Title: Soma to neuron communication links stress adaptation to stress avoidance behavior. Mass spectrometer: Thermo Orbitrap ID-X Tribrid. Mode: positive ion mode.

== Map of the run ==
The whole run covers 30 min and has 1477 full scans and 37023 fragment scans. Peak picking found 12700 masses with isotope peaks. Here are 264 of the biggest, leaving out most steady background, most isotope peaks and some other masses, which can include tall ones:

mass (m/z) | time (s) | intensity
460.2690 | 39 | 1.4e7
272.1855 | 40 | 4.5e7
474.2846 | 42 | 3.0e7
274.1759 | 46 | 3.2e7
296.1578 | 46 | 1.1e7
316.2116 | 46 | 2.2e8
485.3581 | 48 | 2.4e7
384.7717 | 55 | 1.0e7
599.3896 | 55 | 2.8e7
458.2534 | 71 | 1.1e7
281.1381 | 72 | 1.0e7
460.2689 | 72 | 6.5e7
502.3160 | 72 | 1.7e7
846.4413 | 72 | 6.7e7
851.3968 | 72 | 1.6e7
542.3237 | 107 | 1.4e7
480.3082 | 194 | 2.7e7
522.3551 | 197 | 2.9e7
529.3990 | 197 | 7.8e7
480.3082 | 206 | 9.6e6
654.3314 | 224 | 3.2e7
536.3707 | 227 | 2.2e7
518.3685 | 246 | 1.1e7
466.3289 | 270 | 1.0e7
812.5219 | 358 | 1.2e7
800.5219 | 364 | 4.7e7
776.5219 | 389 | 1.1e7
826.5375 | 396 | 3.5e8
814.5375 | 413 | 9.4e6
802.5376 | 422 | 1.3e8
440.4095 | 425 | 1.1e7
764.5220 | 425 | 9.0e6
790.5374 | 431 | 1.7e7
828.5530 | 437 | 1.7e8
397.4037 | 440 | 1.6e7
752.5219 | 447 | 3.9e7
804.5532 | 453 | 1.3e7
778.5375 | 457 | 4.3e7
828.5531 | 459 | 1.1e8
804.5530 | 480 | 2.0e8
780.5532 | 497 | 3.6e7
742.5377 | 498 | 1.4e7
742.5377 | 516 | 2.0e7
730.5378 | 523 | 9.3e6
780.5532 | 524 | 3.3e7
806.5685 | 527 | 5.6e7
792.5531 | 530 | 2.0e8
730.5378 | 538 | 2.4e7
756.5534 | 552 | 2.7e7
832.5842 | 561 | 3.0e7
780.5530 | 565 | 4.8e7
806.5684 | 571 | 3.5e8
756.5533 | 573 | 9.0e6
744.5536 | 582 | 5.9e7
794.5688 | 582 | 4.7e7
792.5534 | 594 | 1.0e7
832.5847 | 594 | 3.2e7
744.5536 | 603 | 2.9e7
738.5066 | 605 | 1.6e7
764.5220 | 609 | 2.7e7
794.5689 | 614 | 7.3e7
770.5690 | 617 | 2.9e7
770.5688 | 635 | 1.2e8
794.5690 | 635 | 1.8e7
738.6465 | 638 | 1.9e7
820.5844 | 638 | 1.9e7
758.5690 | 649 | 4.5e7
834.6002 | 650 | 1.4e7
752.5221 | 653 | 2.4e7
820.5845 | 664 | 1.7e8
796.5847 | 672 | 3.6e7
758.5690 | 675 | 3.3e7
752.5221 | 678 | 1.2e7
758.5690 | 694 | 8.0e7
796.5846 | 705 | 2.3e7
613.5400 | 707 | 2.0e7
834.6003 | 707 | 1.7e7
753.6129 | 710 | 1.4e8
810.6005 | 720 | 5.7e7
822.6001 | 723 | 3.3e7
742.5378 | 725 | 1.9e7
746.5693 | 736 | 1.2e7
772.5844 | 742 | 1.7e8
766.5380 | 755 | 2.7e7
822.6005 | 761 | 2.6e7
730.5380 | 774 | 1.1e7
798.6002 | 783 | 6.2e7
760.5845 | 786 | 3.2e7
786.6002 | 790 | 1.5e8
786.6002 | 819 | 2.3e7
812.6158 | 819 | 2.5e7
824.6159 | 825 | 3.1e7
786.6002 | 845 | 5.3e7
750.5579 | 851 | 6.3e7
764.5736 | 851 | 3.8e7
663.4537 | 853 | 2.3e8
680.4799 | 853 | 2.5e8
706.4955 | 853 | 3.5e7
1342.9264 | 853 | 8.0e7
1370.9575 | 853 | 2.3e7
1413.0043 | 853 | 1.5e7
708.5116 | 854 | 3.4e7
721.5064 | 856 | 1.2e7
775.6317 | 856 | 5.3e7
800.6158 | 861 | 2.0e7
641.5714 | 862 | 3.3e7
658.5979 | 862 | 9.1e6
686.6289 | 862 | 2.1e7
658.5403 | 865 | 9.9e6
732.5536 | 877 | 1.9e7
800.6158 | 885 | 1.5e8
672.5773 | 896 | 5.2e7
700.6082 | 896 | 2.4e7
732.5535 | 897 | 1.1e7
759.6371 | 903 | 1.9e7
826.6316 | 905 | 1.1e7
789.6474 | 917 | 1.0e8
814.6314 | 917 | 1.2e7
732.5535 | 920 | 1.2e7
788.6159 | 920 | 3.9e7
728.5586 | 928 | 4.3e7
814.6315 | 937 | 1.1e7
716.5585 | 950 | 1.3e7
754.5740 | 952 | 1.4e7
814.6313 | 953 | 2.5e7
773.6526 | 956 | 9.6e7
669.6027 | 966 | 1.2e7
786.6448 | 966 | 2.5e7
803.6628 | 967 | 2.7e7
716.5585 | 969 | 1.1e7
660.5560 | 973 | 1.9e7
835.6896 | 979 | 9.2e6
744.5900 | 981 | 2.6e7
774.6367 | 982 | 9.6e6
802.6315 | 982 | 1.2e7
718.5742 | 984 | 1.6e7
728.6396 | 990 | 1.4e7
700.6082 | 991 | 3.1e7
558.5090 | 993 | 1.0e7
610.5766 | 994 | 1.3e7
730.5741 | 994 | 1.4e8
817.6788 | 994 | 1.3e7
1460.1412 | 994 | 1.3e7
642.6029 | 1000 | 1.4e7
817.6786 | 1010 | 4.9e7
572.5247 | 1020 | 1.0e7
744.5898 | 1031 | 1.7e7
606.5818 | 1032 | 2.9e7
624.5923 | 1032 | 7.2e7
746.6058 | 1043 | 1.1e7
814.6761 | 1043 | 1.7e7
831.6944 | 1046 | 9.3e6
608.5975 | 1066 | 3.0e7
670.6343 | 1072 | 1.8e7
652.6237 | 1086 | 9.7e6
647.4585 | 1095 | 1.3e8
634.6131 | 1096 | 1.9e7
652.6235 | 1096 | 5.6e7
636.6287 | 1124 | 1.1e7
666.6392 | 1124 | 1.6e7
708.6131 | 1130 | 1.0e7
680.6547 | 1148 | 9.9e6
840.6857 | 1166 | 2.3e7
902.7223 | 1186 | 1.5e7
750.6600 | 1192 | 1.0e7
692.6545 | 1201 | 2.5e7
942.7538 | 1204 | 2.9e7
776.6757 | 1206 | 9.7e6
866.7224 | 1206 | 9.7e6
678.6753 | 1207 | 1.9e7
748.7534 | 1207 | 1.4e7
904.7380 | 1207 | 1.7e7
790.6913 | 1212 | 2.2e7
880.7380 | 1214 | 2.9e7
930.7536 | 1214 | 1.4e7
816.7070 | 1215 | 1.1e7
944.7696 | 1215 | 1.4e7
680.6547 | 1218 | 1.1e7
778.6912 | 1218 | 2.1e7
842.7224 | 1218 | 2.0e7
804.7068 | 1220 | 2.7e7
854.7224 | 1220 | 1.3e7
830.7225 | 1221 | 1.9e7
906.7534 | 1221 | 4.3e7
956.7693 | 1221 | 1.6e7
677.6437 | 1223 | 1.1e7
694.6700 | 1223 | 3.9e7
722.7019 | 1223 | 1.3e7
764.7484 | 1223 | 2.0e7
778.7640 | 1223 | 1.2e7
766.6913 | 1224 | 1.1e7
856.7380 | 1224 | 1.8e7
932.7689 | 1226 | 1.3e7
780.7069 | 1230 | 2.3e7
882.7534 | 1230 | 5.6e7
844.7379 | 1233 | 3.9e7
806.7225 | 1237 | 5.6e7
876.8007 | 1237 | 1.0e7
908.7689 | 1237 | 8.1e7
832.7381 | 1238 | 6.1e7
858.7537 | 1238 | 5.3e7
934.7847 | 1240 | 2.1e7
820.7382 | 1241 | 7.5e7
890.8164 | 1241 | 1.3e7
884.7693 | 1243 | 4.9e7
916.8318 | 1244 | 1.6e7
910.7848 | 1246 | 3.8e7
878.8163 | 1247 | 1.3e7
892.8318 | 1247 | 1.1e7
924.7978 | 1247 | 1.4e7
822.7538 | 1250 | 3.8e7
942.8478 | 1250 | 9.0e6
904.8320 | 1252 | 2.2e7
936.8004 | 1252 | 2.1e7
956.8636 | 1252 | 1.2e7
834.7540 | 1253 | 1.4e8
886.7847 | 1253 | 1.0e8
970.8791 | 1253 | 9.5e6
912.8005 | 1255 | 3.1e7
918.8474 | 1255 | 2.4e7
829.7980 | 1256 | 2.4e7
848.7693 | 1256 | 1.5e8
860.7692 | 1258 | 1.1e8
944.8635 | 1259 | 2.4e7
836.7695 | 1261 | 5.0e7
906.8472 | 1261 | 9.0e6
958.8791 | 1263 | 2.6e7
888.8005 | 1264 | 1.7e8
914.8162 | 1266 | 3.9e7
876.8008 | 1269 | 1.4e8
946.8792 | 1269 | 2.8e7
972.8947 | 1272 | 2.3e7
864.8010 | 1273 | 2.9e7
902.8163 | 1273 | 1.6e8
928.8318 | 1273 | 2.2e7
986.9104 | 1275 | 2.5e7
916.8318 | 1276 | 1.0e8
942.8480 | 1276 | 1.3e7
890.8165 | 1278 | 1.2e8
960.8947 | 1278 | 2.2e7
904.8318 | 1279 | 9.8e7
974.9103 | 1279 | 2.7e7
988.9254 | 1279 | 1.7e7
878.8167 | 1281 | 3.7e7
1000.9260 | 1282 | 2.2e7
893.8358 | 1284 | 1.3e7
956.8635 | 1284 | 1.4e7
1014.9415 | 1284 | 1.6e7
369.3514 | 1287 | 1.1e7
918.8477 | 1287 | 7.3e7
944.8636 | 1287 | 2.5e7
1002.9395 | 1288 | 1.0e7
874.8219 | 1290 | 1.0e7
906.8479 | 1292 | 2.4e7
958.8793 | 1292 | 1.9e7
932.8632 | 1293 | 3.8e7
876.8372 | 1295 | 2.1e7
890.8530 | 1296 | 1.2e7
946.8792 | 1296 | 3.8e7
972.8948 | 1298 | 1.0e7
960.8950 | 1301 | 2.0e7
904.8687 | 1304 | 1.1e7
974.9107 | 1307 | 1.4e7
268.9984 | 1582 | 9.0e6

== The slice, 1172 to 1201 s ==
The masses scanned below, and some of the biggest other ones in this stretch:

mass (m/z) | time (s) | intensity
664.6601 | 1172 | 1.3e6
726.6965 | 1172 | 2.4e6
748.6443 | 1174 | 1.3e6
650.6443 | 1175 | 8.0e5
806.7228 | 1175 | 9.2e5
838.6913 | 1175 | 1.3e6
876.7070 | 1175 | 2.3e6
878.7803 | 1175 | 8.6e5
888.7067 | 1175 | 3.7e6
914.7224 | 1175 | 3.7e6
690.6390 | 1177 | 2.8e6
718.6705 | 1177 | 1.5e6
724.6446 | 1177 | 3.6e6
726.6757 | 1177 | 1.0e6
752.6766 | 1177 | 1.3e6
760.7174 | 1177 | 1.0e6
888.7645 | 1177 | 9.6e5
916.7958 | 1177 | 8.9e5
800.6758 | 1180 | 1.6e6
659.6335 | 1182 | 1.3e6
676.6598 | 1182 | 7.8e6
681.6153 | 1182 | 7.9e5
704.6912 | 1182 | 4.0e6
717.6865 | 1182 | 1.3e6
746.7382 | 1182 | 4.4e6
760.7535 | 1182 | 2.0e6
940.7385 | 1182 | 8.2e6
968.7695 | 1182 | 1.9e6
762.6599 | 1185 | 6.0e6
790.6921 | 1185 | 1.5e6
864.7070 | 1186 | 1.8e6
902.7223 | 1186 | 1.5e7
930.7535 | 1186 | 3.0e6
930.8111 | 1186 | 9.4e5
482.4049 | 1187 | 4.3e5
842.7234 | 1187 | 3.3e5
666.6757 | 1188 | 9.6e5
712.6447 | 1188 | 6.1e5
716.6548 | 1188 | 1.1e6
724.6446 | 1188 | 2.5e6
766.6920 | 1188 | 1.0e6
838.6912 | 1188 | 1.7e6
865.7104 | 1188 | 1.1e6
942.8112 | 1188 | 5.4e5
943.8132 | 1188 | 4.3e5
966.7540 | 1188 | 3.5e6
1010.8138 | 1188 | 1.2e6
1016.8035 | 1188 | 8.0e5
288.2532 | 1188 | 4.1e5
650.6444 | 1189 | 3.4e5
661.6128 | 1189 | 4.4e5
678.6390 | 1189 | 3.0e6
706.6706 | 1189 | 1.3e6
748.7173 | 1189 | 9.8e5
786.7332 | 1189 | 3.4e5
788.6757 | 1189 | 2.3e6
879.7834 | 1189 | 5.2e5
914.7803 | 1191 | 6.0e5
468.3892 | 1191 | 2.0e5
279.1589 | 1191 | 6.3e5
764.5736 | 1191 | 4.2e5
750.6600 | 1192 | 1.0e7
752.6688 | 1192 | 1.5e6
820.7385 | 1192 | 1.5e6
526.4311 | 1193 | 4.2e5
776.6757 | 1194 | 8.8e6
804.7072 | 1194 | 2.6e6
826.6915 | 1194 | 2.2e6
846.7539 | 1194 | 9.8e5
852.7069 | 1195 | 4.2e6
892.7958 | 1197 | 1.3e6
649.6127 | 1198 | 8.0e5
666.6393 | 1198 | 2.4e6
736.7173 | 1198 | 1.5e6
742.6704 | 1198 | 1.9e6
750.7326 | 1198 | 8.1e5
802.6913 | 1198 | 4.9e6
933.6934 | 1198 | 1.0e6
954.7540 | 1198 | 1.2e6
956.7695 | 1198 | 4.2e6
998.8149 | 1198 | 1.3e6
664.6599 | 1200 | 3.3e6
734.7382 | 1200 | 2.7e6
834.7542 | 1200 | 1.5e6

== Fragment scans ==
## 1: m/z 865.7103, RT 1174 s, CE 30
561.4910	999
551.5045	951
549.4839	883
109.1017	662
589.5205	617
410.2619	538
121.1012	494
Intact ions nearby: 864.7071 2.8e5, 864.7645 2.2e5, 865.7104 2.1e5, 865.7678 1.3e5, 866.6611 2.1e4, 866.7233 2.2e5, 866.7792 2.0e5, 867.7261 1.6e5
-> Best ion formula, uncertain: C55H94NO6+. Confidence 0.90. Class: Glycerolipids. What was isolated is the M+1 isotope of that ion.

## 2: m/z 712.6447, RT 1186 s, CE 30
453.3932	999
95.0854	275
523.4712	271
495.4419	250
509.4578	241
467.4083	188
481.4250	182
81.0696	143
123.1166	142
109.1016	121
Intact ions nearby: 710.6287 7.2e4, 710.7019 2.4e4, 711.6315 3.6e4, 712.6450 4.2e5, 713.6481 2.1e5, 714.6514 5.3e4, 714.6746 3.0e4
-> Level 3: TG 40:0 | C43H82O6 | [M+NH4]+.
Assigned peaks: 81.0696 = C6H9+ | 95.0854 = C7H11+ | 109.1016 = C8H13+ | 123.1166 = C9H15+ | 453.3932 = C28H53O4+ | 467.4083 = C29H55O4+ | 481.4250 = C30H57O4+ | 523.4712 = C33H63O4+

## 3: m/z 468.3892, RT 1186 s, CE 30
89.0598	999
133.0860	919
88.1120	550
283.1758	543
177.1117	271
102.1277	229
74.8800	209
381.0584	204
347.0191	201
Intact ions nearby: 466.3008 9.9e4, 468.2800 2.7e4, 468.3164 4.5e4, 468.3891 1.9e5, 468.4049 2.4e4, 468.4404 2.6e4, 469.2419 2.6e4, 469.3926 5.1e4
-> Best ion formula, uncertain: C24H54NO7+. Confidence 0.77.

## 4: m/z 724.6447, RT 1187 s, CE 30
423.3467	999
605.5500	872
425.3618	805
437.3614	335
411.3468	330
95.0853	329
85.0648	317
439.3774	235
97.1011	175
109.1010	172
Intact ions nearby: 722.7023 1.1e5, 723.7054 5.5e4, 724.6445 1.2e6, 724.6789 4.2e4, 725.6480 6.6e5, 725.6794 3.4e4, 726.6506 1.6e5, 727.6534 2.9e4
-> Lipid: TG 41:1 (C44H82O6, [M+NH4]+).
Assigned peaks: 85.0648 = C5H9O+ | 95.0853 = C7H11+ | 97.1011 = C7H13+ | 109.1010 = C8H13+ | 411.3468 = C25H47O4+ | 423.3467 = C26H47O4+ | 425.3618 = C26H49O4+ | 437.3614 = C27H49O4+ | 439.3774 = C27H51O4+ | 605.5500 = C39H73O4+

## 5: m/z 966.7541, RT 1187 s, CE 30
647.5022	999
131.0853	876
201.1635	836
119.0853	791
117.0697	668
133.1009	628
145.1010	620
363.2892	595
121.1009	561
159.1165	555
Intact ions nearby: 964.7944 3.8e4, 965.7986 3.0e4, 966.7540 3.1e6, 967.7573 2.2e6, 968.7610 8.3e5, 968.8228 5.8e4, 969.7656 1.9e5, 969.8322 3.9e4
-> Level 3: TG 60:13 | C63H96O6 | [M+NH4]+.
Assigned peaks: 117.0697 = C9H9+ | 119.0853 = C9H11+ | 121.1009 = C9H13+ | 131.0853 = C10H11+ | 133.1009 = C10H13+ | 145.1010 = C11H13+ | 159.1165 = C12H15+ | 201.1635 = C15H21+ | 363.2892 = C23H39O3+ | 647.5022 = C43H67O4+

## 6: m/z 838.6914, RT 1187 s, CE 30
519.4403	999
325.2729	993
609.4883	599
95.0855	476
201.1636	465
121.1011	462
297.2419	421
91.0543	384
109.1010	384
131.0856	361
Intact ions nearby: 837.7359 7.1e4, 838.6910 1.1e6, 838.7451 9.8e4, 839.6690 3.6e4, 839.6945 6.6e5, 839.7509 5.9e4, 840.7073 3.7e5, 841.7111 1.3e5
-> Best ion formula, uncertain: C53H92NO6+.
Assigned peaks: 91.0543 = C7H7+ | 95.0855 = C7H11+ | 109.1010 = C8H13+ | 121.1011 = C9H13+ | 131.0856 = C10H11+ | 201.1636 = C15H21+ | 297.2419 = C18H33O3+ | 325.2729 = C20H37O3+ | 519.4403 = C33H59O4+ | 609.4883 = C40H65O4+

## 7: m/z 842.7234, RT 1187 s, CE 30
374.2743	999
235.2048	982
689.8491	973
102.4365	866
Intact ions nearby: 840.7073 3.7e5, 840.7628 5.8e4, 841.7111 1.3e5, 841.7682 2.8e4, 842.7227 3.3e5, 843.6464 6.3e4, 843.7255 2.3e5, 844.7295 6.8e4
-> Best ion formula, uncertain: C53H96NO6+. A better scan would help confirm this. Some main peaks are unassigned, so the spectrum may be mixed.

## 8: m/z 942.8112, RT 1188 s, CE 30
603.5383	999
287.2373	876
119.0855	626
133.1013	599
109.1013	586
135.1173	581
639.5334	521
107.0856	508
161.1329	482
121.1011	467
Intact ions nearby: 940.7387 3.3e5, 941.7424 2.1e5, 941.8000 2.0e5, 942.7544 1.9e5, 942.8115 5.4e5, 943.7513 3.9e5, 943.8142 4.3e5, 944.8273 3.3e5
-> Best ion formula, uncertain: C59H108NO7+. Confidence 0.57.
Assigned peaks: 107.0856 = C8H11+ | 109.1013 = C8H13+ | 119.0855 = C9H11+ | 121.1011 = C9H13+ | 133.1013 = C10H13+ | 135.1173 = C10H15+ | 161.1329 = C12H17+ | 287.2373 = C20H31O+ | 639.5334 = C42H71O4+

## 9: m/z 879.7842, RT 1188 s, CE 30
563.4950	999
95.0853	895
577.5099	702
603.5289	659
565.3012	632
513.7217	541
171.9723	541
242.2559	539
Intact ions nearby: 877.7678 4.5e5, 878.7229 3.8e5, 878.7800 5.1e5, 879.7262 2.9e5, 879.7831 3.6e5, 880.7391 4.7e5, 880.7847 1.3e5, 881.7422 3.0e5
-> Best ion formula, uncertain: C54H104NO7+. What was isolated is the M+1 isotope of that ion.

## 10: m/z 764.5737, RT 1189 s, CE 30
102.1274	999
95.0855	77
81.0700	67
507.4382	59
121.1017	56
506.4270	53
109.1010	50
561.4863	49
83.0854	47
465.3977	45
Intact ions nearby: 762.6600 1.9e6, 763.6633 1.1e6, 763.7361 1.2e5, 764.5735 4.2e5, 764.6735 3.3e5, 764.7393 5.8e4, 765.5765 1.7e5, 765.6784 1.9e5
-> Small ions: 109.1010 C8H13+, 102.1274 C6H16N+, 95.0855 C7H11+, 81.0700 C6H9+.

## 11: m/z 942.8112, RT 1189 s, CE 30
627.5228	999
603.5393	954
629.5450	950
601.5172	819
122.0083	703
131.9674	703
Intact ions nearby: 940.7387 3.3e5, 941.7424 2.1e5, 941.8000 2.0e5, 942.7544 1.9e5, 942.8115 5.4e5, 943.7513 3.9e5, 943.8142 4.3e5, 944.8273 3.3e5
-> Best ion formula, uncertain: C59H108NO7+.

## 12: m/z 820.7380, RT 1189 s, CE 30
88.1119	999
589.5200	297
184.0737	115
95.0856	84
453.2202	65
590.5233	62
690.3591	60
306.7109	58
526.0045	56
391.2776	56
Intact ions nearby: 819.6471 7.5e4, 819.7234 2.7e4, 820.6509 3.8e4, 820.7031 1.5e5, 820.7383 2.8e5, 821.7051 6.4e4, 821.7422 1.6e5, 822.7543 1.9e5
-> Composition C51H98NO6+; not identified further. Confidence 0.99. Class: Glycerolipids.
Assigned peaks: 95.0856 = C7H11+

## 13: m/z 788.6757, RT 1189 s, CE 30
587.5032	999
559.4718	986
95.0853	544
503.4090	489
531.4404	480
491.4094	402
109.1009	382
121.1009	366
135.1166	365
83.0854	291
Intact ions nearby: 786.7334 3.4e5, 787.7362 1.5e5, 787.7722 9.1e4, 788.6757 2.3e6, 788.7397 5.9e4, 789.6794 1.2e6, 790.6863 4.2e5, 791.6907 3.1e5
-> Composition C49H90NO6+; not identified further. Confidence 0.97. Class: Glycerolipids.
Assigned peaks: 83.0854 = C6H11+ | 95.0853 = C7H11+ | 109.1009 = C8H13+ | 121.1009 = C9H13+ | 135.1166 = C10H15+ | 491.4094 = C31H55O4+ | 503.4090 = C32H55O4+ | 531.4404 = C34H59O4+ | 559.4718 = C36H63O4+ | 587.5032 = C38H67O4+

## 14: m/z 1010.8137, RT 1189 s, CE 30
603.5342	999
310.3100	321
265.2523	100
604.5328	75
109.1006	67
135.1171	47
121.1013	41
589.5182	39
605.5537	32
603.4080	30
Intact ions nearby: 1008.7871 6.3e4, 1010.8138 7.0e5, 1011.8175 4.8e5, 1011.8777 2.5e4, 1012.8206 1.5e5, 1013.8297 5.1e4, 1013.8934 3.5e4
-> Likely formula C59H112NO9P ([M+H]+, ion C59H113NO9P+). Confidence 0.94. Class: Glycerophospholipids.
Assigned peaks: 109.1006 = C8H13+ | 121.1013 = C9H13+ | 135.1171 = C10H15+ | 265.2523 = C18H33O+ | 310.3100 = C20H40NO+ | 603.5342 = C39H71O4+
Chance of each structure for C59H112NO9P [M+H]+: CCCCCCCCC=CCCCCCCCC(=O)OCC(COP(=O)(O)OCCNC(=O)CCCCCCCCCCCCCCCCC)OC(=O)CCCCCCCC=CCCCCCCCC 44% | none of these 56%

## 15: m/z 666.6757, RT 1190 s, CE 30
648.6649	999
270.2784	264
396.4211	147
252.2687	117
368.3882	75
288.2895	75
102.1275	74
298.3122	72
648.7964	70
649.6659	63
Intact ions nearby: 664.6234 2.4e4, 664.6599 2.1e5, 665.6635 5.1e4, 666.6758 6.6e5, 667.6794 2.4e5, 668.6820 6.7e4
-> Likely formula C43H87NO3 ([M+H]+, ion C43H88NO3+). Confidence 0.99.
Assigned peaks: 102.1275 = C6H16N+ | 252.2687 = C17H34N+ | 270.2784 = C17H36NO+ | 288.2895 = C17H38NO2+ | 368.3882 = C24H50NO+ | 648.6649 = C43H86NO2+ (H2O lost)

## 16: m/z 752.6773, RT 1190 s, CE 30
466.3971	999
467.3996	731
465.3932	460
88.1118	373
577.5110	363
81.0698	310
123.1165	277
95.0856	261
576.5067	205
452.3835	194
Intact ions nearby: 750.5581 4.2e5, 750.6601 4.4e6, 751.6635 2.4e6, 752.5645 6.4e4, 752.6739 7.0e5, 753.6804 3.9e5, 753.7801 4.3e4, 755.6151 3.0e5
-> Best ion formula, uncertain: C46H90NO6+. A better scan would help confirm this.

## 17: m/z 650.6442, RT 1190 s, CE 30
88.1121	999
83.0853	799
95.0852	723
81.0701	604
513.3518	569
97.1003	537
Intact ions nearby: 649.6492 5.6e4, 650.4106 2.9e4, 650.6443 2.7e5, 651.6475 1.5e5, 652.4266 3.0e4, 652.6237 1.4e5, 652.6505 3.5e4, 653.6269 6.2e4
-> Best ion formula, uncertain: C42H84NO3+. Confidence 0.78.
Assigned peaks: 81.0701 = C6H9+ | 83.0853 = C6H11+ | 88.1121 = C5H14N+ | 95.0852 = C7H11+ | 97.1003 = C7H13+

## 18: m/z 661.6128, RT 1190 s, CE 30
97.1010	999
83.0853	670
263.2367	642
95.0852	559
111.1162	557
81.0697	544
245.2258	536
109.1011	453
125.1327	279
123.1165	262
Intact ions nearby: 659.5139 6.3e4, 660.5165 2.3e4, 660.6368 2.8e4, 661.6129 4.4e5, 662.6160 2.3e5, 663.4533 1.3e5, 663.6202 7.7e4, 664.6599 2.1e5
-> Best ion formula, uncertain: C43H81O4+. Confidence 0.75.
Assigned peaks: 81.0697 = C6H9+ | 83.0853 = C6H11+ | 95.0852 = C7H11+ | 97.1010 = C7H13+ | 109.1011 = C8H13+ | 111.1162 = C8H15+ | 123.1165 = C9H15+ | 125.1327 = C9H17+ | 245.2258 = C18H29+ | 263.2367 = C18H31O+

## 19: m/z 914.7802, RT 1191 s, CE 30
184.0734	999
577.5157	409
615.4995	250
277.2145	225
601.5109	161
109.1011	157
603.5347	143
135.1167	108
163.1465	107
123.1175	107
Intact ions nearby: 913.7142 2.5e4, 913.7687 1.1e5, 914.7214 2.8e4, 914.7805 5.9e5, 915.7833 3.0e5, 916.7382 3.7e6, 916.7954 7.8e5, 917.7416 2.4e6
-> Small ions: 135.1167 C10H15+, 109.1011 C8H13+.

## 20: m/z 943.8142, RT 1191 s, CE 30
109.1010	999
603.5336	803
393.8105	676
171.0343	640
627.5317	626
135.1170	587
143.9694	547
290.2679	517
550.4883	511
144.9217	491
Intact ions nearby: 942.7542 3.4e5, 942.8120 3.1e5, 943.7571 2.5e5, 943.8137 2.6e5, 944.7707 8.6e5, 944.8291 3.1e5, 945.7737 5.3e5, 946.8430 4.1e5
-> Best ion formula, uncertain: C59H108NO7+. Confidence 0.90. Class: Glycerolipids. What was isolated is the M+1 isotope of that ion.

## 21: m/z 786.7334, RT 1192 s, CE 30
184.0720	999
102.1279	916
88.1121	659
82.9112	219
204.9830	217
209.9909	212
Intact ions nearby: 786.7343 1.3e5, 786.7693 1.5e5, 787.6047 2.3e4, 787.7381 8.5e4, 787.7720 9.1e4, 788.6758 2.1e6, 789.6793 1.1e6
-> Small ions: 102.1279 C6H16N+, 88.1121 C5H14N+. The spectrum may be mixed.

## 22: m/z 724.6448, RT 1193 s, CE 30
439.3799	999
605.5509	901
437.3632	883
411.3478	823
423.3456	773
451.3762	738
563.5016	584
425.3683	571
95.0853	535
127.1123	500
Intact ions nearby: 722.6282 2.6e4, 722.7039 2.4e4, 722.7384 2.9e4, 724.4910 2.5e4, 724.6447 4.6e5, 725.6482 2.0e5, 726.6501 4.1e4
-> triacylglycerol; TG 41:1; C44H82O6; [M+NH4]+.
Assigned peaks: 95.0853 = C7H11+ | 127.1123 = C8H15O+ | 423.3456 = C26H47O4+ | 451.3762 = C28H51O4+ | 563.5016 = C36H67O4+ | 605.5509 = C39H73O4+

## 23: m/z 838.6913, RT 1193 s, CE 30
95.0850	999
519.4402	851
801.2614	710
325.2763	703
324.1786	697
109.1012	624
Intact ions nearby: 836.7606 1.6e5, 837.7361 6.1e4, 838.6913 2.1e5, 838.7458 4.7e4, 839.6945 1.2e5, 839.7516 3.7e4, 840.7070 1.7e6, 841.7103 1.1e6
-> Best ion formula, uncertain: C53H92NO6+. Confidence 0.55.
Assigned peaks: 95.0850 = C7H11+ | 109.1012 = C8H13+ | 325.2763 = C23H35N+• | 519.4402 = C33H59O4+

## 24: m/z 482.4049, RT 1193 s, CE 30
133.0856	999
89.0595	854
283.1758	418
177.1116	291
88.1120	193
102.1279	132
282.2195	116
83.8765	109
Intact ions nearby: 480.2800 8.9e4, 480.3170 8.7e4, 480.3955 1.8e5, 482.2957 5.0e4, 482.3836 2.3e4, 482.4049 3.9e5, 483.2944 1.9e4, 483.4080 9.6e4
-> Likely formula C25H52O7 ([M+NH4]+, ion C25H56NO7+). Confidence 0.93. Class: Organooxygen compounds.
Chance of each structure for C25H52O7 [M+NH4]+: CCCCCCCCCCCCCOCCOCCOCCOCCOCCOCCO 28% | CCCCCCCCCCCC(C)OCCOCCOCCOCCOCCOCCO (in silico) 6% | none of these 66%

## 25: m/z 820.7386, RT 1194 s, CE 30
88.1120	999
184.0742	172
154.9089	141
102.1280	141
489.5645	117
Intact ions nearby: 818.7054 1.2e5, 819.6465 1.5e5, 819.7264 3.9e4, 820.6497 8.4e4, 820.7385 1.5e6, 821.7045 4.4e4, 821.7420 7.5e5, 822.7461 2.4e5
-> Best ion formula, uncertain: C51H98NO6+. Confidence 0.87.

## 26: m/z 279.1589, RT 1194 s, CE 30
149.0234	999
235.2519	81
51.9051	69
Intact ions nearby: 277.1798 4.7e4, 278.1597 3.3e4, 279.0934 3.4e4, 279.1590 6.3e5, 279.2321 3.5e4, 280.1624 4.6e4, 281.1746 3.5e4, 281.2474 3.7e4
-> Best ion formula, uncertain: C16H23O4+. Confidence 0.89. Class: Benzene and substituted derivatives.
Assigned peaks: 149.0234 = C8H5O3+
Chance of each structure for C16H22O4 [M+H]+: Dibutyl phthalate, CCCCOC(=O)c1ccccc1C(=O)OCCCC 26% | Diisobutyl phthalate, CC(C)COC(=O)c1ccccc1C(=O)OCC(C)C 5% | Octyl hydrogen phthalate, CCCCCCCCOC(=O)c1ccccc1C(=O)O 4% | none of these 65%

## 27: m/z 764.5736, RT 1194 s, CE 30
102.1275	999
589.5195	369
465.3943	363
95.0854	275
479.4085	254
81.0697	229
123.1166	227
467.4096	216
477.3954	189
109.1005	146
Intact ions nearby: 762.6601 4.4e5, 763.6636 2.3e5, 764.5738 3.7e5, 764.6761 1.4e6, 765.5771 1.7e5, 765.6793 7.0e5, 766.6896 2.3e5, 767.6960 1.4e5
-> Small ions: 123.1166 C9H15+, 102.1275 C6H16N+, 95.0854 C7H11+, 81.0697 C6H9+. The spectrum may be mixed.

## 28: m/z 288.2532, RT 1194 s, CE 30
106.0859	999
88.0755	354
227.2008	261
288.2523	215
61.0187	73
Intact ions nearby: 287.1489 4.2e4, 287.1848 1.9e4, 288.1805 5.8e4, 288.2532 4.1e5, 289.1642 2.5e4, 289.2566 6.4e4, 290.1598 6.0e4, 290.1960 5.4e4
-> [M+H]+ of C16H33NO3: Lauryl diethanolamide, CCCCCCCCCCCC(=O)N(CCO)CCO, or an isomer much like it. Confidence 0.99. Class: Fatty Acyls.
Assigned peaks: 88.0755 = C4H10NO+ | 106.0859 = C4H12NO2+ | 227.2008 = C14H27O2+ (C2H7NO lost) | 288.2523 = precursor
Chance of each structure for C16H33NO3 [M+H]+: Lauryl diethanolamide, CCCCCCCCCCCC(=O)N(CCO)CCO 16% | none of these 84%

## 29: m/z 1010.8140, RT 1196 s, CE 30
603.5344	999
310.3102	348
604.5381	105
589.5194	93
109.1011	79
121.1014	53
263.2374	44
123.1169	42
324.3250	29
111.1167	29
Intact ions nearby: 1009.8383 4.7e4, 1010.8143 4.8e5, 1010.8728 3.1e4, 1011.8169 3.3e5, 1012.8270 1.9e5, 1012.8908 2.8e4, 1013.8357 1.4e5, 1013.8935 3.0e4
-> Likely formula C59H112NO9P ([M+H]+, ion C59H113NO9P+). Confidence 0.92. Class: Glycerophospholipids.
Assigned peaks: 109.1011 = C8H13+ | 121.1014 = C9H13+ | 123.1169 = C9H15+ | 263.2374 = C18H31O+ | 310.3102 = C20H40NO+ | 589.5194 = C38H69O4+ | 603.5344 = C39H71O4+
Chance of each structure for C59H112NO9P [M+H]+: CCCCCCCCC=CCCCCCCCC(=O)OCC(COP(=O)(O)OCCNC(=O)CCCCCCCCCCCCCCCCC)OC(=O)CCCCCCCC=CCCCCCCCC 44% | none of these 56%

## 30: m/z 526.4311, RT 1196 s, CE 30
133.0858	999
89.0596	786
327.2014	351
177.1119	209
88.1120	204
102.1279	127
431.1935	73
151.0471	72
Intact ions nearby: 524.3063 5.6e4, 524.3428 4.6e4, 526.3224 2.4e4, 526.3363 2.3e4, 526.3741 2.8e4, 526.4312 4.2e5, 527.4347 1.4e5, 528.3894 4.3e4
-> Composition C27H60NO8+; not identified further. Confidence 0.99. Class: Organooxygen compounds.
Assigned peaks: 327.2014 = C14H31O8+

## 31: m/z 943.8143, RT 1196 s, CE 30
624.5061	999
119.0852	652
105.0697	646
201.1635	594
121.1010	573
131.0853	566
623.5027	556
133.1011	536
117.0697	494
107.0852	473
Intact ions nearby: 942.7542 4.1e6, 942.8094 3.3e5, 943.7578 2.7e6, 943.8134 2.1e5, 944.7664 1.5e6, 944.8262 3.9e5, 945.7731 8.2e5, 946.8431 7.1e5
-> Composition C59H108NO7+; not identified further. What was isolated is the M+1 isotope of that ion. Confidence 0.92. The spectrum may be mixed.

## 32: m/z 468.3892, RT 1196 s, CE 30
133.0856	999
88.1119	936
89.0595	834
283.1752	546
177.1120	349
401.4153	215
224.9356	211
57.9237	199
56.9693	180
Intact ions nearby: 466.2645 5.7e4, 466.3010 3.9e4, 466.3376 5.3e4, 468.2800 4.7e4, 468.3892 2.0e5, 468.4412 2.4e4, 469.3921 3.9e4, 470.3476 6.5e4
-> Best ion formula, uncertain: C24H54NO7+. Confidence 0.77. Class: Organooxygen compounds.
Assigned peaks: 283.1752 = C12H27O7+

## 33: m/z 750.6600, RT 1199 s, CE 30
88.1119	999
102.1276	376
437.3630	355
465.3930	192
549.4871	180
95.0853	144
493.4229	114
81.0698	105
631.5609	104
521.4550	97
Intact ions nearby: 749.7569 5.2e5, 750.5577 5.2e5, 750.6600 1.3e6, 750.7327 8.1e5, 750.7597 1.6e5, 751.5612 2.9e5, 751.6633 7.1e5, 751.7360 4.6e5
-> Composition C46H88NO6+; not identified further. Confidence 0.97. Class: Glycerolipids.
Assigned peaks: 81.0698 = C6H9+ | 95.0853 = C7H11+ | 437.3630 = C27H49O4+ | 465.3930 = C29H53O4+ | 493.4229 = C31H57O4+ | 521.4550 = C33H61O4+ | 549.4871 = C35H65O4+

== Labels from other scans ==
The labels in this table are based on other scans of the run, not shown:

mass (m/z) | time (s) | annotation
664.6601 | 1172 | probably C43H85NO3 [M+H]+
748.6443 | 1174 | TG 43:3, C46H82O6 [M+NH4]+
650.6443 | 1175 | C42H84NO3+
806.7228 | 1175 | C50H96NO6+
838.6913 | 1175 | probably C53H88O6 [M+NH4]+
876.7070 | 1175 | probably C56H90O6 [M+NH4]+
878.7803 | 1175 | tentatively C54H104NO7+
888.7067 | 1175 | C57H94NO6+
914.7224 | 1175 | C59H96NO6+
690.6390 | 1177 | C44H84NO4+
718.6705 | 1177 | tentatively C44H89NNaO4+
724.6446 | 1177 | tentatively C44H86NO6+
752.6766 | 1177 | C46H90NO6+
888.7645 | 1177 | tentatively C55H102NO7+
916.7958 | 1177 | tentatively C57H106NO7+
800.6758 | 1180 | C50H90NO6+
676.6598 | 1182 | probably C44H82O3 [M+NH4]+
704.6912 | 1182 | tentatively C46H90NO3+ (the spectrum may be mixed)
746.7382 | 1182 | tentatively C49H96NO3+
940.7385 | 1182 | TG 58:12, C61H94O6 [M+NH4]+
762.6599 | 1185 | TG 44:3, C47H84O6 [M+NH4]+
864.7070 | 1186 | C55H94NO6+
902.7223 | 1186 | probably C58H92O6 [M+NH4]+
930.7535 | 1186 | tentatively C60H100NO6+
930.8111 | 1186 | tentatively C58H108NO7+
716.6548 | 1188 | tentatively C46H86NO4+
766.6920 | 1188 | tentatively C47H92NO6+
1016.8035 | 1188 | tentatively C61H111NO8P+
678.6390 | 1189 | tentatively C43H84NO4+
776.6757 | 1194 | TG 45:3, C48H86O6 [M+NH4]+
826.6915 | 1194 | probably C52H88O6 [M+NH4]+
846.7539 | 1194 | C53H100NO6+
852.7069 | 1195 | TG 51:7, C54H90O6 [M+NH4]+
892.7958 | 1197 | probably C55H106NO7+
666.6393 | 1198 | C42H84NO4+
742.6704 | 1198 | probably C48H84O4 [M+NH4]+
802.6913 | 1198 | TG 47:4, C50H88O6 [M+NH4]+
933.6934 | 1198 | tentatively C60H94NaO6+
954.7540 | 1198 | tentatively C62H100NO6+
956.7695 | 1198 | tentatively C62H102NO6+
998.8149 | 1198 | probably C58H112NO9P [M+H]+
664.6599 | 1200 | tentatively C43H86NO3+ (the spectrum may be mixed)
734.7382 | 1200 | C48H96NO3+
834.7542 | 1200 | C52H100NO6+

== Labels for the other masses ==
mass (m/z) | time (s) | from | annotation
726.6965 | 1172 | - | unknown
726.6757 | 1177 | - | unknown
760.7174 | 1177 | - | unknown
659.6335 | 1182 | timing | probably [M+H]+ of the molecule that gives 676.6598 (C44H82O3)
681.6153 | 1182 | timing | probably [M+Na]+ of the molecule that gives 676.6598 (C44H82O3)
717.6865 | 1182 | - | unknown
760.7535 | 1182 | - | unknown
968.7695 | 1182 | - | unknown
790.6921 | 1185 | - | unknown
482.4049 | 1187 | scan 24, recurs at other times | probably C25H52O7 [M+NH4]+ (perhaps background, or a peak's tail)
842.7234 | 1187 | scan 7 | tentatively C53H96NO6+ (the spectrum may be mixed)
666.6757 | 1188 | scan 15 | probably C43H87NO3 [M+H]+
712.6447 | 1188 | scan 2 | TG 40:0, C43H82O6 [M+NH4]+
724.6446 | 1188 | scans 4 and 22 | TG 41:1, C44H82O6 [M+NH4]+
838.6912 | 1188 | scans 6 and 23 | tentatively C53H92NO6+
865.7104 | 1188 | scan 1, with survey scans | probably an isotope peak of 864.7070
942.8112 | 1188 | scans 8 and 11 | tentatively C59H108NO7+
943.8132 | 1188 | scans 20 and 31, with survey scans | probably an isotope peak of 942.8112
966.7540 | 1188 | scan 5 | TG 60:13, C63H96O6 [M+NH4]+
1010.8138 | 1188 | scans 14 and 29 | probably C59H112NO9P [M+H]+
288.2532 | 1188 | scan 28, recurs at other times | Lauryl diethanolamide or an isomer, C16H33NO3 [M+H]+, usually a lab contaminant (perhaps background, or a peak's tail)
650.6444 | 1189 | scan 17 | tentatively C42H84NO3+
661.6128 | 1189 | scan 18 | tentatively C43H81O4+
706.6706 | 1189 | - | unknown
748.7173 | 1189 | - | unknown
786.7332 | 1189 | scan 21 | unknown
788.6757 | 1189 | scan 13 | C49H90NO6+
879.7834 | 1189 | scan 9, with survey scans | probably an isotope peak of 878.7800
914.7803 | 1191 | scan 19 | unknown
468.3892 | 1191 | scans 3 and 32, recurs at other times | tentatively C24H54NO7+ (perhaps background, or a peak's tail)
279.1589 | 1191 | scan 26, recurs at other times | tentatively C16H23O4+ (perhaps background, or a peak's tail)
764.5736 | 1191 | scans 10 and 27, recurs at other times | unknown (perhaps background, or a peak's tail)
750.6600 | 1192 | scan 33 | C46H88NO6+
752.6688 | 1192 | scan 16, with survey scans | probably an isotope peak of 750.6600, and not the ion that its scan alone suggests
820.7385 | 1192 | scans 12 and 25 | C51H98NO6+
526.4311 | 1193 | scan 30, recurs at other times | C27H60NO8+ (perhaps background, or a peak's tail)
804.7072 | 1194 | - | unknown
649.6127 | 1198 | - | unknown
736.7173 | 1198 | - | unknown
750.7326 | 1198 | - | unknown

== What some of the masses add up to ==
- At 1182 s, 3 masses probably come from one molecule, C44H82O3: 676.6598 [M+NH4]+, 659.6335 [M+H]+ and 681.6153 [M+Na]+.